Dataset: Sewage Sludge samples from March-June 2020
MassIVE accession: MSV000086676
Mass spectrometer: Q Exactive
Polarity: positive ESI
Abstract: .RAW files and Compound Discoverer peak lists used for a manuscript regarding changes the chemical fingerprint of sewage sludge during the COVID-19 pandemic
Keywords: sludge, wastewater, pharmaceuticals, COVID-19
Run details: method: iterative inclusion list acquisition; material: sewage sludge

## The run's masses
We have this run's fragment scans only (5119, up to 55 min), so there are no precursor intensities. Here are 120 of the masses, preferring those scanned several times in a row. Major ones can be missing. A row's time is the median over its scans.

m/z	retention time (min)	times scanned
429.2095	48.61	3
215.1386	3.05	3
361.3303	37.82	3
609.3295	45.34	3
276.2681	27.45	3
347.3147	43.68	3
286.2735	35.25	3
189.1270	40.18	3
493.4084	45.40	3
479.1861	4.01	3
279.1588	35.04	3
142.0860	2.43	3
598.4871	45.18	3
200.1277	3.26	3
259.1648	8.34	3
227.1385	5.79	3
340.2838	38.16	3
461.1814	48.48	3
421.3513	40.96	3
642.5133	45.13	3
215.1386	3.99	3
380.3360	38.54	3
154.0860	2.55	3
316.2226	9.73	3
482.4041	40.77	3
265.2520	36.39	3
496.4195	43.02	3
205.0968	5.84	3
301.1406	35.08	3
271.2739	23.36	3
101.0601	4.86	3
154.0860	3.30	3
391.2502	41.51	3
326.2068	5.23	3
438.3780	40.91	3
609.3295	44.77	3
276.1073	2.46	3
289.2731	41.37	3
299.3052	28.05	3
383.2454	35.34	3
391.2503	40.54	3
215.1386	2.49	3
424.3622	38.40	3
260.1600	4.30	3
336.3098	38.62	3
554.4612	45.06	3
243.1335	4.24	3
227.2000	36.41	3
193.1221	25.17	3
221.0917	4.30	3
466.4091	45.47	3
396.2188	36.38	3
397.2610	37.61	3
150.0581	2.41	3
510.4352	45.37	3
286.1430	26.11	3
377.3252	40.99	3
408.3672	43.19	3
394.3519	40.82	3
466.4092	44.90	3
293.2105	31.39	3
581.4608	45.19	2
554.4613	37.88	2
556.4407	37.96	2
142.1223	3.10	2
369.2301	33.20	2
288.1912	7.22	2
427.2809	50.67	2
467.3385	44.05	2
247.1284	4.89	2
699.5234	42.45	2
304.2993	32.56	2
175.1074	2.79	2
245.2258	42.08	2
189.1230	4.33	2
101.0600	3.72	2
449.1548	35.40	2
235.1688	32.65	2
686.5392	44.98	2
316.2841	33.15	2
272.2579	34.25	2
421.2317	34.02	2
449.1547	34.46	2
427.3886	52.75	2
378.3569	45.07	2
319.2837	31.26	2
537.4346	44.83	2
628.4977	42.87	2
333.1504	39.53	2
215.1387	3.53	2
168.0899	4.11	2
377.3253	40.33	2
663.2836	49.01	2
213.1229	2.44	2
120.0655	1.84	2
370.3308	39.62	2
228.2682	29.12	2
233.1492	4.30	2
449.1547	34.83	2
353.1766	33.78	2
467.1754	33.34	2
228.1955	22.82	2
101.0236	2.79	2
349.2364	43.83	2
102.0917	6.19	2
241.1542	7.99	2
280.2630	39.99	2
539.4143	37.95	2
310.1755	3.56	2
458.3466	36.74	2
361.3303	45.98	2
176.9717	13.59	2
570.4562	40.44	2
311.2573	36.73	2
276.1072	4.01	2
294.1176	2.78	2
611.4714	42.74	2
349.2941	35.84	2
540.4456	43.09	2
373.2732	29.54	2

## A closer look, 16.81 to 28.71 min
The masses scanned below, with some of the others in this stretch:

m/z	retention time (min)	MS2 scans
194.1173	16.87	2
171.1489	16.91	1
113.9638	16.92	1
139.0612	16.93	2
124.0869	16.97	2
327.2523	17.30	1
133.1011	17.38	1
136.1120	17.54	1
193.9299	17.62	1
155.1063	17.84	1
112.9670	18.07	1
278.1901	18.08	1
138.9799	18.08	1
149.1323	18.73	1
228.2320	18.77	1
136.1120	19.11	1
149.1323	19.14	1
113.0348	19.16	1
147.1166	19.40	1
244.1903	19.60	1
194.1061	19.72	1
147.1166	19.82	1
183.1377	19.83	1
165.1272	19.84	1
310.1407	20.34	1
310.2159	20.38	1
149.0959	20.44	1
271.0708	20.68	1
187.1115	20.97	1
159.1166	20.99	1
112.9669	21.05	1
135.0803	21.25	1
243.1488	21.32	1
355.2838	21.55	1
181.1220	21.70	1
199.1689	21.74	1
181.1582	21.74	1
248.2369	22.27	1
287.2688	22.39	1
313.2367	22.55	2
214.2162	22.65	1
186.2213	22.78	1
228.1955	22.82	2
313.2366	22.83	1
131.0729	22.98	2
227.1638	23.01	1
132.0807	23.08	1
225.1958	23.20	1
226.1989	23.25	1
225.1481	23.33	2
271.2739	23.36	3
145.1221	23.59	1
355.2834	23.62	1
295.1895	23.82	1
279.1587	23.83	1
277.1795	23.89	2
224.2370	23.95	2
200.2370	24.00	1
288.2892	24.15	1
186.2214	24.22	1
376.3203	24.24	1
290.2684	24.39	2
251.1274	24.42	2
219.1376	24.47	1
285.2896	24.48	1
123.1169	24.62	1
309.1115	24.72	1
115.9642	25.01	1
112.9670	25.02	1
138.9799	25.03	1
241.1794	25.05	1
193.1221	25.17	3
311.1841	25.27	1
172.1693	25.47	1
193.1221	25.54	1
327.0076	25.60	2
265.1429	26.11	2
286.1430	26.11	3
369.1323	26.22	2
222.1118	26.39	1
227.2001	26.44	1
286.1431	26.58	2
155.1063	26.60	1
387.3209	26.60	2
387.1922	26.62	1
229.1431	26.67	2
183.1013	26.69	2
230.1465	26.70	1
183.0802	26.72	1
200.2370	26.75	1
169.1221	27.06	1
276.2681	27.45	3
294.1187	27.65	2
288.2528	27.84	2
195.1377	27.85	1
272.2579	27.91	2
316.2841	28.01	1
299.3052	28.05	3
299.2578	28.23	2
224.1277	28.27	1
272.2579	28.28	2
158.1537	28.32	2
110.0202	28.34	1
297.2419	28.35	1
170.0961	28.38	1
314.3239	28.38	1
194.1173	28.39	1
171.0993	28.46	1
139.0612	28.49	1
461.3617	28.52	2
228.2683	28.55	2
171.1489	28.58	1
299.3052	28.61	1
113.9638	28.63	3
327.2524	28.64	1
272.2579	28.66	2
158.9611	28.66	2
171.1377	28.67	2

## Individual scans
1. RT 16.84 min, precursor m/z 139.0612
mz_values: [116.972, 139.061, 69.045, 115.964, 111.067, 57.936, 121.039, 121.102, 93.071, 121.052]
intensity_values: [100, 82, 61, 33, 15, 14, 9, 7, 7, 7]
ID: Neutral losses: CO to 111.067. Fragments with one fitting formula: 121.052 C5H5N4+, 111.067 C4H7N4+. No formula scored well. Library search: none.

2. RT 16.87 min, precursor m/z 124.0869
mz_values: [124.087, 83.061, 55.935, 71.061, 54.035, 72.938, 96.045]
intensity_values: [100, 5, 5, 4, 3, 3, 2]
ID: Best ion formula, uncertain: C6H10N3+. A better scan would help confirm this.
Fragment ions: m/z 124.087 C6H10N3+ (precursor); m/z 83.061 C4H7N2+ loss of C2H3N; m/z 71.061 C3H7N2+ loss of C3H3N; m/z 54.035 C3H4N+ loss of C3H6N2

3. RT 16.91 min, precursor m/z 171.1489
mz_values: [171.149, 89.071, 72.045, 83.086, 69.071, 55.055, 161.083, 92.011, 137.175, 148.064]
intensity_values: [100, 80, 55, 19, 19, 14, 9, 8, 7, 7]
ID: Ion C9H19N2O+, likely [M+H]+ of C9H18N2O; structure open.
Fragment ions: m/z 171.149 C9H19N2O+ (precursor); m/z 89.071 C3H9N2O+ loss of C6H10; m/z 83.086 C6H11+ loss of C3H8N2O; m/z 72.045 C3H6NO+ loss of C6H13N; m/z 69.071 C5H9+; m/z 55.055 C4H7+
Possible structures for C9H18N2O [M+H]+ (probability): 3-Cyclohexyl-1,1-dimethylurea, CN(C)C(=O)NC1CCCCC1 0.27; none of these 0.73

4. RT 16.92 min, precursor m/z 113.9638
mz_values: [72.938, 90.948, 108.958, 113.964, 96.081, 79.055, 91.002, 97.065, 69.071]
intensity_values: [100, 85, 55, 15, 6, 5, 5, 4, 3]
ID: Reads as iron adduct ion (FeC2H4NO+).

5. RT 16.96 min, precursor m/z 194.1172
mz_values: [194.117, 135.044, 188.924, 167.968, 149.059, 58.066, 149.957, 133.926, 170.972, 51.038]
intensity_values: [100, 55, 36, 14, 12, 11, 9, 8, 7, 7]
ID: Ion formula C11H16NO2+; adduct and structure open.

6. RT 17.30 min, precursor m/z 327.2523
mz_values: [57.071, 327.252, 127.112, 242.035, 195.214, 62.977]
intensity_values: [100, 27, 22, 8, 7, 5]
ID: Ion formula C19H35O4+; adduct and structure open.
Fragment ions: m/z 327.252 C19H35O4+ (precursor); m/z 127.112 C8H15O+; m/z 57.071 C4H9+

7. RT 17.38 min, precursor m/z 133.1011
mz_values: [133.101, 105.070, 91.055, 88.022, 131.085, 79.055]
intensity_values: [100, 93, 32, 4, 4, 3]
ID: Ion formula C10H13+; adduct and structure open.
Fragment ions: m/z 133.101 C10H13+ (precursor); m/z 105.070 C8H9+ loss of C2H4; m/z 91.055 C7H7+ loss of C3H6

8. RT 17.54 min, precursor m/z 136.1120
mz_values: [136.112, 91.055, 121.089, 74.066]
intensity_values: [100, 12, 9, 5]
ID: Ion formula C9H14N+; adduct and structure open.
Fragment ions: m/z 136.112 C9H14N+ (precursor); m/z 121.089 C8H11N+•; m/z 91.055 C7H7+ loss of C2H7N

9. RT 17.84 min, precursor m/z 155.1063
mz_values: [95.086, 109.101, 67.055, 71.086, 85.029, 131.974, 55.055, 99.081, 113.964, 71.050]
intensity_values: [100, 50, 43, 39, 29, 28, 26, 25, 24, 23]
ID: Ion formula C9H15O2+; adduct and structure open.
Fragment ions: m/z 109.101 C8H13+ loss of CH2O2; m/z 99.081 C6H11O+ loss of C3H4O; m/z 95.086 C7H11+ loss of C2H4O2; m/z 85.029 C4H5O2+ loss of C5H10; m/z 71.086 C5H11+ loss of C4H4O2; m/z 71.050 C4H7O+ loss of C5H8O; m/z 67.055 C5H7+ loss of C4H8O2; m/z 55.055 C4H7+
Possible structures (probability): 5-pentyl-3H-furan-2-one, CCCCCC1=CCC(=O)O1 as [M+H]+ 0.08; 4-oxononanoic acid, CCCCCC(=O)CCC(=O)O as [M+H-H2O]+ 0.06; none of these 0.86

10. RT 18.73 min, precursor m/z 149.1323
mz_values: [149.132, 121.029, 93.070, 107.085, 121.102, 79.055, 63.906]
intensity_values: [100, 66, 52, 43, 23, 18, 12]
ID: Ion formula C11H17+; adduct and structure open.
Fragment ions: m/z 149.132 C11H17+ (precursor); m/z 121.102 C9H13+ loss of C2H4; m/z 107.085 C8H11+ loss of C3H6; m/z 93.070 C7H9+ loss of C4H8; m/z 79.055 C6H7+ loss of C5H10

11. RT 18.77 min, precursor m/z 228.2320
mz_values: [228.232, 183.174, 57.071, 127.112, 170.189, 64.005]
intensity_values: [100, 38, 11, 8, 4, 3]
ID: Ion formula C14H30NO+; adduct and structure open.
Fragment ions: m/z 228.232 C14H30NO+ (precursor); m/z 183.174 C12H23O+ loss of C2H7N; m/z 127.112 C8H15O+; m/z 57.071 C4H9+

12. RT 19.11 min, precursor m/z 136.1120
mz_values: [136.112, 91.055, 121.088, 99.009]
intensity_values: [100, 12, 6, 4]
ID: Ion formula C9H14N+; adduct and structure open.
Fragment ions: m/z 136.112 C9H14N+ (precursor); m/z 121.088 C8H11N+•; m/z 91.055 C7H7+ loss of C2H7N

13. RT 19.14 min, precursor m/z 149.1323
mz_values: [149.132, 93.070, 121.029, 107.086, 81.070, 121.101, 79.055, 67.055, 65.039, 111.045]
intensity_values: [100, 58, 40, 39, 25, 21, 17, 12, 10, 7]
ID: Ion formula C11H17+; adduct and structure open.
Fragment ions: m/z 149.132 C11H17+ (precursor); m/z 121.101 C9H13+ loss of C2H4; m/z 107.086 C8H11+ loss of C3H6; m/z 93.070 C7H9+ loss of C4H8; m/z 81.070 C6H9+ loss of C5H8; m/z 79.055 C6H7+ loss of C5H10; m/z 67.055 C5H7+ loss of C6H10; m/z 65.039 C5H5+ loss of C6H12

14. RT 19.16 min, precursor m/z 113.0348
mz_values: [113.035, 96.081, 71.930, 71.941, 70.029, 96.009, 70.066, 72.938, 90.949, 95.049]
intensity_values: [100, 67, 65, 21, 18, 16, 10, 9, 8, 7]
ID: Best ion formula, uncertain: C4H5N2O2+.

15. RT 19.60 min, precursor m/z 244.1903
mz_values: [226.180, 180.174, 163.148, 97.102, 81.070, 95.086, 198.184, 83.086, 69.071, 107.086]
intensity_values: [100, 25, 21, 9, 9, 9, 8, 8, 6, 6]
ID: Ion C13H26NO3+, likely [M+H]+ of C13H25NO3; structure open. Class: Fatty Acyls.
Fragment ions: m/z 226.180 C13H24NO2+ loss of H2O; m/z 180.174 C12H22N+ loss of CH2O2 + H2O; m/z 163.148 C12H19+; m/z 107.086 C8H11+; m/z 97.102 C7H13+; m/z 95.086 C7H11+; m/z 83.086 C6H11+; m/z 81.070 C6H9+; m/z 69.071 C5H9+
Possible structures for C13H25NO3 [M+H]+ (probability): 13-amino-13-oxotridecanoic acid, NC(=O)CCCCCCCCCCCC(=O)O (in silico) 0.21; none of these 0.79

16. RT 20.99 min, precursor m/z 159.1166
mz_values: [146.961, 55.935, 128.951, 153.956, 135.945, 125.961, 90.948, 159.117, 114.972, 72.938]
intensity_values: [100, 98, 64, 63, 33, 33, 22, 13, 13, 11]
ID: Reads as inorganic or metal-containing ion.

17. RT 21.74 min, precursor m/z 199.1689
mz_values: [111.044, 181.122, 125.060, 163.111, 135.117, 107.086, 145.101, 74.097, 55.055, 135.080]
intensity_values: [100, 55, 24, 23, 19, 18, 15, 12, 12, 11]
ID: Ion C12H23O2+, likely [M+H]+ of C12H22O2; structure open. Some main peaks are unassigned, so the spectrum may be mixed.

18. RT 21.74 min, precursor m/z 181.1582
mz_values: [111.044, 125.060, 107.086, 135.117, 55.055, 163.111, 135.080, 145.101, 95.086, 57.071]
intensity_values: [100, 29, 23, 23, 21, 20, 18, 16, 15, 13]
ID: Comes out with scan 17, and together they fit one molecule, C12H22O2, as [M+H]+ there and [M+H-H2O]+ here. The ion is then C12H21O+.

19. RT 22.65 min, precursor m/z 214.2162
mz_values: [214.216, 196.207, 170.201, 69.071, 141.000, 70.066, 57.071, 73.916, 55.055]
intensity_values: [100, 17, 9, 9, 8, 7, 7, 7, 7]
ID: Ion C13H28NO+, likely [M+H]+ of C13H27NO; structure open.
Fragment ions: m/z 214.216 C13H28NO+ (precursor); m/z 196.207 C13H26N+ loss of H2O; m/z 70.066 C4H8N+; m/z 69.071 C5H9+; m/z 57.071 C4H9+; m/z 55.055 C4H7+
Possible structures for C13H29NO2 [M+H-H2O]+ (probability): 3-aminotridecane-2,4-diol, CCCCCCCCCC(O)C(N)C(C)O 0.16; none of these 0.84

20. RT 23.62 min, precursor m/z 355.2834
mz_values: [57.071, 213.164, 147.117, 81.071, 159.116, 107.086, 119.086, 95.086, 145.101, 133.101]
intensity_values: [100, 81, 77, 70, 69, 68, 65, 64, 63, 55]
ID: Ion formula C21H39O4+; adduct and structure open.
Fragment ions: m/z 159.116 C12H15+; m/z 147.117 C11H15+; m/z 145.101 C11H13+; m/z 133.101 C10H13+; m/z 119.086 C9H11+; m/z 107.086 C8H11+; m/z 95.086 C7H11+; m/z 81.071 C6H9+; m/z 57.071 C4H9+

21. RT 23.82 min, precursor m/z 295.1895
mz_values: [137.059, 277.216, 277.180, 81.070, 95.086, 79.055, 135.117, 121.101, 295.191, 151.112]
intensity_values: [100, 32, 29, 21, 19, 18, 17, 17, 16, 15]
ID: Ion formula C17H27O4+; adduct and structure open.
Fragment ions: m/z 295.191 C17H27O4+ (precursor); m/z 277.180 C17H25O3+ loss of H2O; m/z 151.112 C10H15O+; m/z 137.059 C8H9O2+; m/z 135.117 C10H15+; m/z 121.101 C9H13+; m/z 95.086 C7H11+; m/z 81.070 C6H9+; m/z 79.055 C6H7+

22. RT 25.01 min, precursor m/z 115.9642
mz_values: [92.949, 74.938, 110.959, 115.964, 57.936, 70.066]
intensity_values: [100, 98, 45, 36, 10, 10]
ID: Reads as inorganic or metal-containing ion.

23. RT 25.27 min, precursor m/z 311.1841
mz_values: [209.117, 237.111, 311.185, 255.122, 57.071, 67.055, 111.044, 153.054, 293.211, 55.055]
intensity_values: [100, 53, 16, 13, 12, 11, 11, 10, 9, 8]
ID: Best ion formula, uncertain: C17H27O5+. This spectrum alone may not be enough to confirm it.

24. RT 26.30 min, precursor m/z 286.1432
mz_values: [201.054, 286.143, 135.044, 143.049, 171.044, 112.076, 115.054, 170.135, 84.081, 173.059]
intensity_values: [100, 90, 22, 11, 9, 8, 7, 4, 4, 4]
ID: Ion formula C17H20NO3+; adduct and structure open. Class: Benzodioxoles.
Fragment ions: m/z 286.143 C17H20NO3+ (precursor); m/z 201.054 C12H9O3+ loss of C5H11N; m/z 171.044 C11H7O2+; m/z 143.049 C10H7O+; m/z 135.044 C8H7O2+; m/z 115.054 C9H7+; m/z 112.076 C6H10NO+

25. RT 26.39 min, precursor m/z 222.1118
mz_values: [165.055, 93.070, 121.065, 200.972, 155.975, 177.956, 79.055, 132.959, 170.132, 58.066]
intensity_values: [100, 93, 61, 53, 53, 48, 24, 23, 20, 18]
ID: Best ion formula, uncertain: C12H16NO3+. This spectrum alone may not be enough to confirm it.
Fragment ions: m/z 165.055 C9H9O3+ loss of C3H7N; m/z 121.065 C8H9O+; m/z 93.070 C7H9+; m/z 79.055 C6H7+; m/z 58.066 C3H8N+

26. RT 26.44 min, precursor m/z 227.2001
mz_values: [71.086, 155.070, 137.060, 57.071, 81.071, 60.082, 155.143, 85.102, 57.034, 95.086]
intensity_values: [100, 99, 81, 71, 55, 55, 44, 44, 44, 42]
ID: Ion C14H27O2+, likely [M+H]+ of C14H26O2; structure open.
Fragment ions: m/z 155.143 C10H19O+ loss of C4H8O; m/z 95.086 C7H11+; m/z 85.102 C6H13+; m/z 81.071 C6H9+; m/z 71.086 C5H11+; m/z 57.071 C4H9+; m/z 57.034 C3H5O+
Possible structures for C14H28O3 [M+H-H2O]+ (probability): 2-hydroxybutyl decanoate, CCCCCCCCCC(=O)OCC(O)CC 0.13; none of these 0.87

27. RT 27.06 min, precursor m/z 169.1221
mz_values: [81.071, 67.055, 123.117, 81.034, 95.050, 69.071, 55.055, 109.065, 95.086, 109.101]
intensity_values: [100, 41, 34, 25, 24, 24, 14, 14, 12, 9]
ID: Ion formula C10H17O2+; adduct and structure open.
Fragment ions: m/z 123.117 C9H15+ loss of CH2O2; m/z 109.101 C8H13+ loss of C2H4O2; m/z 109.065 C7H9O+ loss of C3H8O; m/z 95.086 C7H11+ loss of C3H6O2; m/z 95.050 C6H7O+ loss of C4H10O; m/z 81.071 C6H9+ loss of C4H8O2; m/z 81.034 C5H5O+ loss of C5H12O; m/z 69.071 C5H9+; m/z 67.055 C5H7+; m/z 55.055 C4H7+

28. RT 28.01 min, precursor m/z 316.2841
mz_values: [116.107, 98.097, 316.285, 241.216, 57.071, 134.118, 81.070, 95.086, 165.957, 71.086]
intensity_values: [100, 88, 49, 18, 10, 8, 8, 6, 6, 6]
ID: Ion C18H38NO3+, likely [M+H]+ of C18H37NO3; structure open. Class: Fatty Acyls.
Fragment ions: m/z 316.285 C18H38NO3+ (precursor); m/z 241.216 C15H29O2+ loss of C3H9NO; m/z 134.118 C6H16NO2+; m/z 116.107 C6H14NO+; m/z 98.097 C6H12N+; m/z 95.086 C7H11+; m/z 81.070 C6H9+; m/z 71.086 C5H11+; m/z 57.071 C4H9+
Possible structures for C18H37NO3 [M+H]+ (probability): N,N-bis(2-hydroxypropyl)dodecanamide, CCCCCCCCCCCC(=O)N(CC(C)O)CC(C)O 0.24; none of these 0.76

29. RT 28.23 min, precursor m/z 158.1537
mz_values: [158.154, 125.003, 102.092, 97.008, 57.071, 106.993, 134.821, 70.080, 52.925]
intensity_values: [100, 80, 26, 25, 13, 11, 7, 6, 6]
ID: Ion C9H20NO+, likely [M+H]+ of C9H19NO; structure open.

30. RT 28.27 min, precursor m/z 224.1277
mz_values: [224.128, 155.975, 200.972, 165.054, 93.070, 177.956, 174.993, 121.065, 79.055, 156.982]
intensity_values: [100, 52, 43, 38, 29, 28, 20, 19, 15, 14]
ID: Best ion formula, uncertain: C12H18NO3+.

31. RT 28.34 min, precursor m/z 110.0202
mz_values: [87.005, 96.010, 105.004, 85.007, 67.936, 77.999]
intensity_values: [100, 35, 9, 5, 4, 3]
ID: Reads as inorganic or metal-containing ion.

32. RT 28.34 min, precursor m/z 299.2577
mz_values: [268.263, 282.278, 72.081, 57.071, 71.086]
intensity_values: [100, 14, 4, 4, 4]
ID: Best ion formula, uncertain: C18H35O3+. This spectrum alone may not be enough to confirm it. Some main peaks are unassigned, so the spectrum may be mixed.

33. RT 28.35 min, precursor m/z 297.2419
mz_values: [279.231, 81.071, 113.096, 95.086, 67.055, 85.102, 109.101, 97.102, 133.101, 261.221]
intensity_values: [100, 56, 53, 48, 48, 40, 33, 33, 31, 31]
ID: Ion formula C18H33O3+; adduct and structure open.
Fragment ions: m/z 261.221 C18H29O+ loss of 2 H2O; m/z 133.101 C10H13+; m/z 113.096 C7H13O+; m/z 109.101 C8H13+; m/z 97.102 C7H13+; m/z 95.086 C7H11+; m/z 85.102 C6H13+; m/z 81.071 C6H9+; m/z 67.055 C5H7+

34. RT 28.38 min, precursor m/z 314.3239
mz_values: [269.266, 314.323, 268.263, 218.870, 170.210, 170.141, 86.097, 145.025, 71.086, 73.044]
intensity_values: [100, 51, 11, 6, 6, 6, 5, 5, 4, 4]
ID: Ion formula C19H41N2O+; adduct and structure open. The selected precursor is its M+1 isotope peak.

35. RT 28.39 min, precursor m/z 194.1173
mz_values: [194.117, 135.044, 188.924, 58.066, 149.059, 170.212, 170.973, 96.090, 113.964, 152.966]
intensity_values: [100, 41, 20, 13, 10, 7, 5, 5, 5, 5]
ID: Tentatively (4-carboxyphenyl)methyl-trimethylazanium, C[N+](C)(C)Cc1ccc(C(=O)O)cc1 (C11H16NO2, [M]+).
Fragment ions: m/z 194.117 C11H16NO2+ (precursor); m/z 149.059 C9H9O2+ loss of C2H7N; m/z 135.044 C8H7O2+ loss of C3H9N; m/z 58.066 C3H8N+
Possible structures for C11H16NO2 [M]+ (probability): (4-carboxyphenyl)methyl-trimethylazanium, C[N+](C)(C)Cc1ccc(C(=O)O)cc1 0.63; (3-carboxyphenyl)methyl-trimethylazanium, C[N+](C)(C)Cc1cccc(C(=O)O)c1 0.03; none of these 0.34

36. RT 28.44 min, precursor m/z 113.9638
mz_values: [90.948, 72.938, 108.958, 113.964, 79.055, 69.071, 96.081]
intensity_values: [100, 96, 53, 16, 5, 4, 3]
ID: Reads as iron adduct ion (FeC2H4NO+).

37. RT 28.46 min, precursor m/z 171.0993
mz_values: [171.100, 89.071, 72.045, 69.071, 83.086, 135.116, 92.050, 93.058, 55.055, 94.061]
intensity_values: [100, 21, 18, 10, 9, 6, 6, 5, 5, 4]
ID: Ion formula C12H12N+; adduct and structure open. The selected precursor is its M+1 isotope peak.

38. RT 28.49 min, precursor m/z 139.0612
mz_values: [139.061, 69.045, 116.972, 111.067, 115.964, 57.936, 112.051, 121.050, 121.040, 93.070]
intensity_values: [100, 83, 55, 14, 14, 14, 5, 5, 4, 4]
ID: Neutral losses: CO to 111.067. Fragments with one fitting formula: 112.051 C4H6N3O+, 111.067 C4H7N4+, 93.070 C7H9+. No formula scored well. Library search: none.

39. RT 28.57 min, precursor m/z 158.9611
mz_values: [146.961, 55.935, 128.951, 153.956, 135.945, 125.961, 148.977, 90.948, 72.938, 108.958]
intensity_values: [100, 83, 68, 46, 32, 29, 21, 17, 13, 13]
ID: Reads as inorganic or metal-containing ion.

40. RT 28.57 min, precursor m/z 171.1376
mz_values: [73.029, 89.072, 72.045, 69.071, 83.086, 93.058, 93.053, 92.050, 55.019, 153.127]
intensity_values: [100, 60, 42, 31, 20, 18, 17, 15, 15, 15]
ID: Probably FA 10:1, C10H18O2, as [M+H]+.
Fragment ions: m/z 153.127 C10H17O+ loss of H2O; m/z 83.086 C6H11+ loss of C4H8O2; m/z 73.029 C3H5O2+ loss of C7H14; m/z 69.071 C5H9+; m/z 55.019 C3H3O+

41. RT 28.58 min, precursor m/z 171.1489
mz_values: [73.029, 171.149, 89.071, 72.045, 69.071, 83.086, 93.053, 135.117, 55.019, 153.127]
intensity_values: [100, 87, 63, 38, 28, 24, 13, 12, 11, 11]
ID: Ion C9H19N2O+, likely [M+H]+ of C9H18N2O; structure open.
Fragment ions: m/z 171.149 C9H19N2O+ (precursor); m/z 89.071 C3H9N2O+ loss of C6H10; m/z 83.086 C6H11+ loss of C3H8N2O; m/z 72.045 C3H6NO+ loss of C6H13N; m/z 69.071 C5H9+; m/z 55.019 C3H3O+

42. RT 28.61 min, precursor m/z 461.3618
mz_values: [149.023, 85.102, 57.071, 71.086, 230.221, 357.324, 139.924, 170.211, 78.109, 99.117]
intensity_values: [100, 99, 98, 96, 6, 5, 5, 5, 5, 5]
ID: Tentatively CC(C)CCCCCCCCOC(=O)c1ccccc1C(=O)OCCCCCCCC(C)C or a related isomer (C29H48O4, [M+H]+).
Fragment ions: m/z 149.023 C8H5O3+; m/z 99.117 C7H15+; m/z 85.102 C6H13+; m/z 71.086 C5H11+; m/z 57.071 C4H9+
Possible structures for C29H48O4 [M+H]+ (probability): CC(C)CCCCCCCCOC(=O)c1ccccc1C(=O)OCCCCCCCC(C)C 0.16; 1-O-decyl 2-O-undecyl benzene-1,2-dicarboxylate, CCCCCCCCCCCOC(=O)c1ccccc1C(=O)OCCCCCCCCCC 0.08; CC(C)CCCCCCCCCCOC(=O)c1ccccc1C(=O)OCCCCCC(C)C 0.05; 1-O-decyl 2-O-(9-methyldecyl) benzene-1,2-dicarboxylate, CCCCCCCCCCOC(=O)c1ccccc1C(=O)OCCCCCCCCC(C)C 0.04; 2-O-(8-methylnonyl) 1-O-undecyl benzene-1,2-dicarboxylate, CCCCCCCCCCCOC(=O)c1ccccc1C(=O)OCCCCCCCC(C)C 0.03; none of these 0.64

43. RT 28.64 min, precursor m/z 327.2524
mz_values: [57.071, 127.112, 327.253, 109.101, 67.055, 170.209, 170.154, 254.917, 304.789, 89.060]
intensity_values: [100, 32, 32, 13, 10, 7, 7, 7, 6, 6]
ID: Best ion formula, uncertain: C19H35O4+.
Fragment ions: m/z 327.253 C19H35O4+ (precursor); m/z 127.112 C8H15O+; m/z 109.101 C8H13+; m/z 67.055 C5H7+; m/z 57.071 C4H9+

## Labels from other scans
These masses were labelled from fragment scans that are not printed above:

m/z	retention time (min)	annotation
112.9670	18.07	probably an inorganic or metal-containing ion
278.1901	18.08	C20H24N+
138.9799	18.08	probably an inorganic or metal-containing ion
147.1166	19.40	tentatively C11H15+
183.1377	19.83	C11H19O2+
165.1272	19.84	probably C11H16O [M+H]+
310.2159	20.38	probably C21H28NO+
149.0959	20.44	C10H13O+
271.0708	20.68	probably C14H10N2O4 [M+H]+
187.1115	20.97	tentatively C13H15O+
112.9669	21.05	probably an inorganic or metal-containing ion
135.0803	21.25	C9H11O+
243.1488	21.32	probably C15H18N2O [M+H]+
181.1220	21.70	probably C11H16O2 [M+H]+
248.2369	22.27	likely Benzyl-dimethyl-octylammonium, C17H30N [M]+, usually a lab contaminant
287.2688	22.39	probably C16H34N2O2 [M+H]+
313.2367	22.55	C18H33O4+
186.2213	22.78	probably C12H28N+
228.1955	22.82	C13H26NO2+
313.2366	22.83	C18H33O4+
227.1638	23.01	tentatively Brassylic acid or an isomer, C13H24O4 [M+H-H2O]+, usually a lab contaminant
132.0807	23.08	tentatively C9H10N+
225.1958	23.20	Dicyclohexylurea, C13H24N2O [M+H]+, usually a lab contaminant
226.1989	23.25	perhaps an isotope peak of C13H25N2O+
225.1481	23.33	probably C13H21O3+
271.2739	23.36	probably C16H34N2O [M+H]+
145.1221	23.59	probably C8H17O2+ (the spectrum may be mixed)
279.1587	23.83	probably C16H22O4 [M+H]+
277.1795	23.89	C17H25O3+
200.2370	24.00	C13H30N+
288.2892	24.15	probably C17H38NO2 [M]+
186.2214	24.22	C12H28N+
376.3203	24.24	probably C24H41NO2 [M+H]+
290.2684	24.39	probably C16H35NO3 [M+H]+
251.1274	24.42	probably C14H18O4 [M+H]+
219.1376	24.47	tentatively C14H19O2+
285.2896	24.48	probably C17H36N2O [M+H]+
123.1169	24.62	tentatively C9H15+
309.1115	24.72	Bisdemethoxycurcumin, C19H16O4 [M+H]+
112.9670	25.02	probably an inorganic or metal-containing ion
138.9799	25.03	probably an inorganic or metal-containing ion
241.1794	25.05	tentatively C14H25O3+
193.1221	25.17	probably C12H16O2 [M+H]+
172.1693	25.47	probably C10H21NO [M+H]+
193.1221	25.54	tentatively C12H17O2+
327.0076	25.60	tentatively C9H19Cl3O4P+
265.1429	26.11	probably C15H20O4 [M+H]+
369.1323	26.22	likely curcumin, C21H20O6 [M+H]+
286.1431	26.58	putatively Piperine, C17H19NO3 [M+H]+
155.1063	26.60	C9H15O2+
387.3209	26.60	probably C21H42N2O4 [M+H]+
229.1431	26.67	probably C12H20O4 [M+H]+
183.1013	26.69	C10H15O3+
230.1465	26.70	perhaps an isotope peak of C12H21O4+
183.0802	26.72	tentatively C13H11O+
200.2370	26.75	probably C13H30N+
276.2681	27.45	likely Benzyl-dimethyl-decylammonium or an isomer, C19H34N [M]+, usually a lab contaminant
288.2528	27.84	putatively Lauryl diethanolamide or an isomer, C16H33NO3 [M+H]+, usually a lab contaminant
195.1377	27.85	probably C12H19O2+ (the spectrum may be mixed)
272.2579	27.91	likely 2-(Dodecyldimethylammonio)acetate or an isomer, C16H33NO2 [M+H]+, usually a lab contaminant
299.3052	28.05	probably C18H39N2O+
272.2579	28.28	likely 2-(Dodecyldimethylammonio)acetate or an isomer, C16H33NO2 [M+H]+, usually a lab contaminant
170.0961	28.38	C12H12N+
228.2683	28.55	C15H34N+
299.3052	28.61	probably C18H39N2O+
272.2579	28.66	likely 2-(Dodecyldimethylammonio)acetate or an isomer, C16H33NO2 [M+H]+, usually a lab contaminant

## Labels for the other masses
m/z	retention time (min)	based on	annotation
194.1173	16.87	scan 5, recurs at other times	probably C11H16NO2+ (perhaps background, or a peak's tail)
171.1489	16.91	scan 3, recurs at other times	probably C9H18N2O [M+H]+ (perhaps background, or a peak's tail)
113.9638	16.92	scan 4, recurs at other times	probably an iron adduct ion (perhaps background, or a peak's tail)
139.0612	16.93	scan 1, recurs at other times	unlabelled (perhaps background, or a peak's tail)
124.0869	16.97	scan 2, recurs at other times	tentatively C6H10N3+ (perhaps background, or a peak's tail)
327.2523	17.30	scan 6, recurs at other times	C19H35O4+ (perhaps background, or a peak's tail)
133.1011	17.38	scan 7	C10H13+
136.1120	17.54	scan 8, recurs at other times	C9H14N+ (perhaps background, or a peak's tail)
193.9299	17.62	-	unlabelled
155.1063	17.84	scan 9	C9H15O2+
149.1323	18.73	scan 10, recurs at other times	C11H17+ (perhaps background, or a peak's tail)
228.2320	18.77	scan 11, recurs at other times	C14H30NO+ (perhaps background, or a peak's tail)
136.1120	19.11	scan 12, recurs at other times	C9H14N+ (perhaps background, or a peak's tail)
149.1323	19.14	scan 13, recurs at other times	C11H17+ (perhaps background, or a peak's tail)
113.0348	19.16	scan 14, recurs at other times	tentatively C4H5N2O2+ (perhaps background, or a peak's tail)
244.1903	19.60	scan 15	probably C13H25NO3 [M+H]+
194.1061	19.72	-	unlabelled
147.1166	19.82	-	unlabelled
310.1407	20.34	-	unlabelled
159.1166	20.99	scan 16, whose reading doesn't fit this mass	unlabelled
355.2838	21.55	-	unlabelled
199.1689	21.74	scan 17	probably C12H22O2 [M+H]+ (the spectrum may be mixed)
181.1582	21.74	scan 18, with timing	probably [M+H-H2O]+ of the molecule that gives 199.1689 (C12H22O2)
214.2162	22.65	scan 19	probably C13H27NO [M+H]+
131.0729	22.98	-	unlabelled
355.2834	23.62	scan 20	C21H39O4+
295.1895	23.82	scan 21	C17H27O4+
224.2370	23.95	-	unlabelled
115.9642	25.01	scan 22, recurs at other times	probably an inorganic or metal-containing ion (perhaps background, or a peak's tail)
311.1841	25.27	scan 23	tentatively C17H27O5+
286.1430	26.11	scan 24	C17H20NO3+
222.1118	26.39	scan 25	tentatively C12H16NO3+
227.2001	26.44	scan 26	probably C14H26O2 [M+H]+
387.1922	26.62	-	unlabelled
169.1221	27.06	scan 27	C10H17O2+
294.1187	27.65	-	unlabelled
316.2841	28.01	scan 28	probably C18H37NO3 [M+H]+
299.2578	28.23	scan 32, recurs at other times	tentatively C18H35O3+ (the spectrum may be mixed) (perhaps background, or a peak's tail)
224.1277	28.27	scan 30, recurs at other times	tentatively C12H18NO3+ (perhaps background, or a peak's tail)
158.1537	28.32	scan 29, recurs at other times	probably C9H19NO [M+H]+ (perhaps background, or a peak's tail)
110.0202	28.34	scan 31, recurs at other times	probably an inorganic or metal-containing ion (perhaps background, or a peak's tail)
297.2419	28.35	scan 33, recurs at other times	C18H33O3+ (perhaps background, or a peak's tail)
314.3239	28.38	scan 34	perhaps an isotope peak of C19H41N2O+
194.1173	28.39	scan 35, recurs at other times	tentatively (4-carboxyphenyl)methyl-trimethylazanium, C11H16NO2 [M]+, usually a lab contaminant (perhaps background, or a peak's tail)
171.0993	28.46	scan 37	perhaps an isotope peak of C12H12N+
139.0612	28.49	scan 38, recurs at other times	unlabelled (perhaps background, or a peak's tail)
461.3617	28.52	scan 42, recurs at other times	tentatively CC(C)CCCCCCCCOC(=O)c1ccccc1C(=O)OCCCCCCCC(C)C or an isomer, C29H48O4 [M+H]+, usually a lab contaminant (perhaps background, or a peak's tail)
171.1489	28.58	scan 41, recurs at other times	probably C9H18N2O [M+H]+ (perhaps background, or a peak's tail)
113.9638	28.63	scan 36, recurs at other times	probably an iron adduct ion (perhaps background, or a peak's tail)
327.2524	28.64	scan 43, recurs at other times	tentatively C19H35O4+ (perhaps background, or a peak's tail)
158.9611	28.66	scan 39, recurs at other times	probably an inorganic or metal-containing ion (perhaps background, or a peak's tail)
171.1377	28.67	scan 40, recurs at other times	likely FA 10:1, C10H18O2 [M+H]+ (perhaps background, or a peak's tail)

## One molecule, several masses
- At 21.74 min, 2 masses probably come from one molecule, C12H22O2: 199.1689 [M+H]+ and 181.1582 [M+H-H2O]+.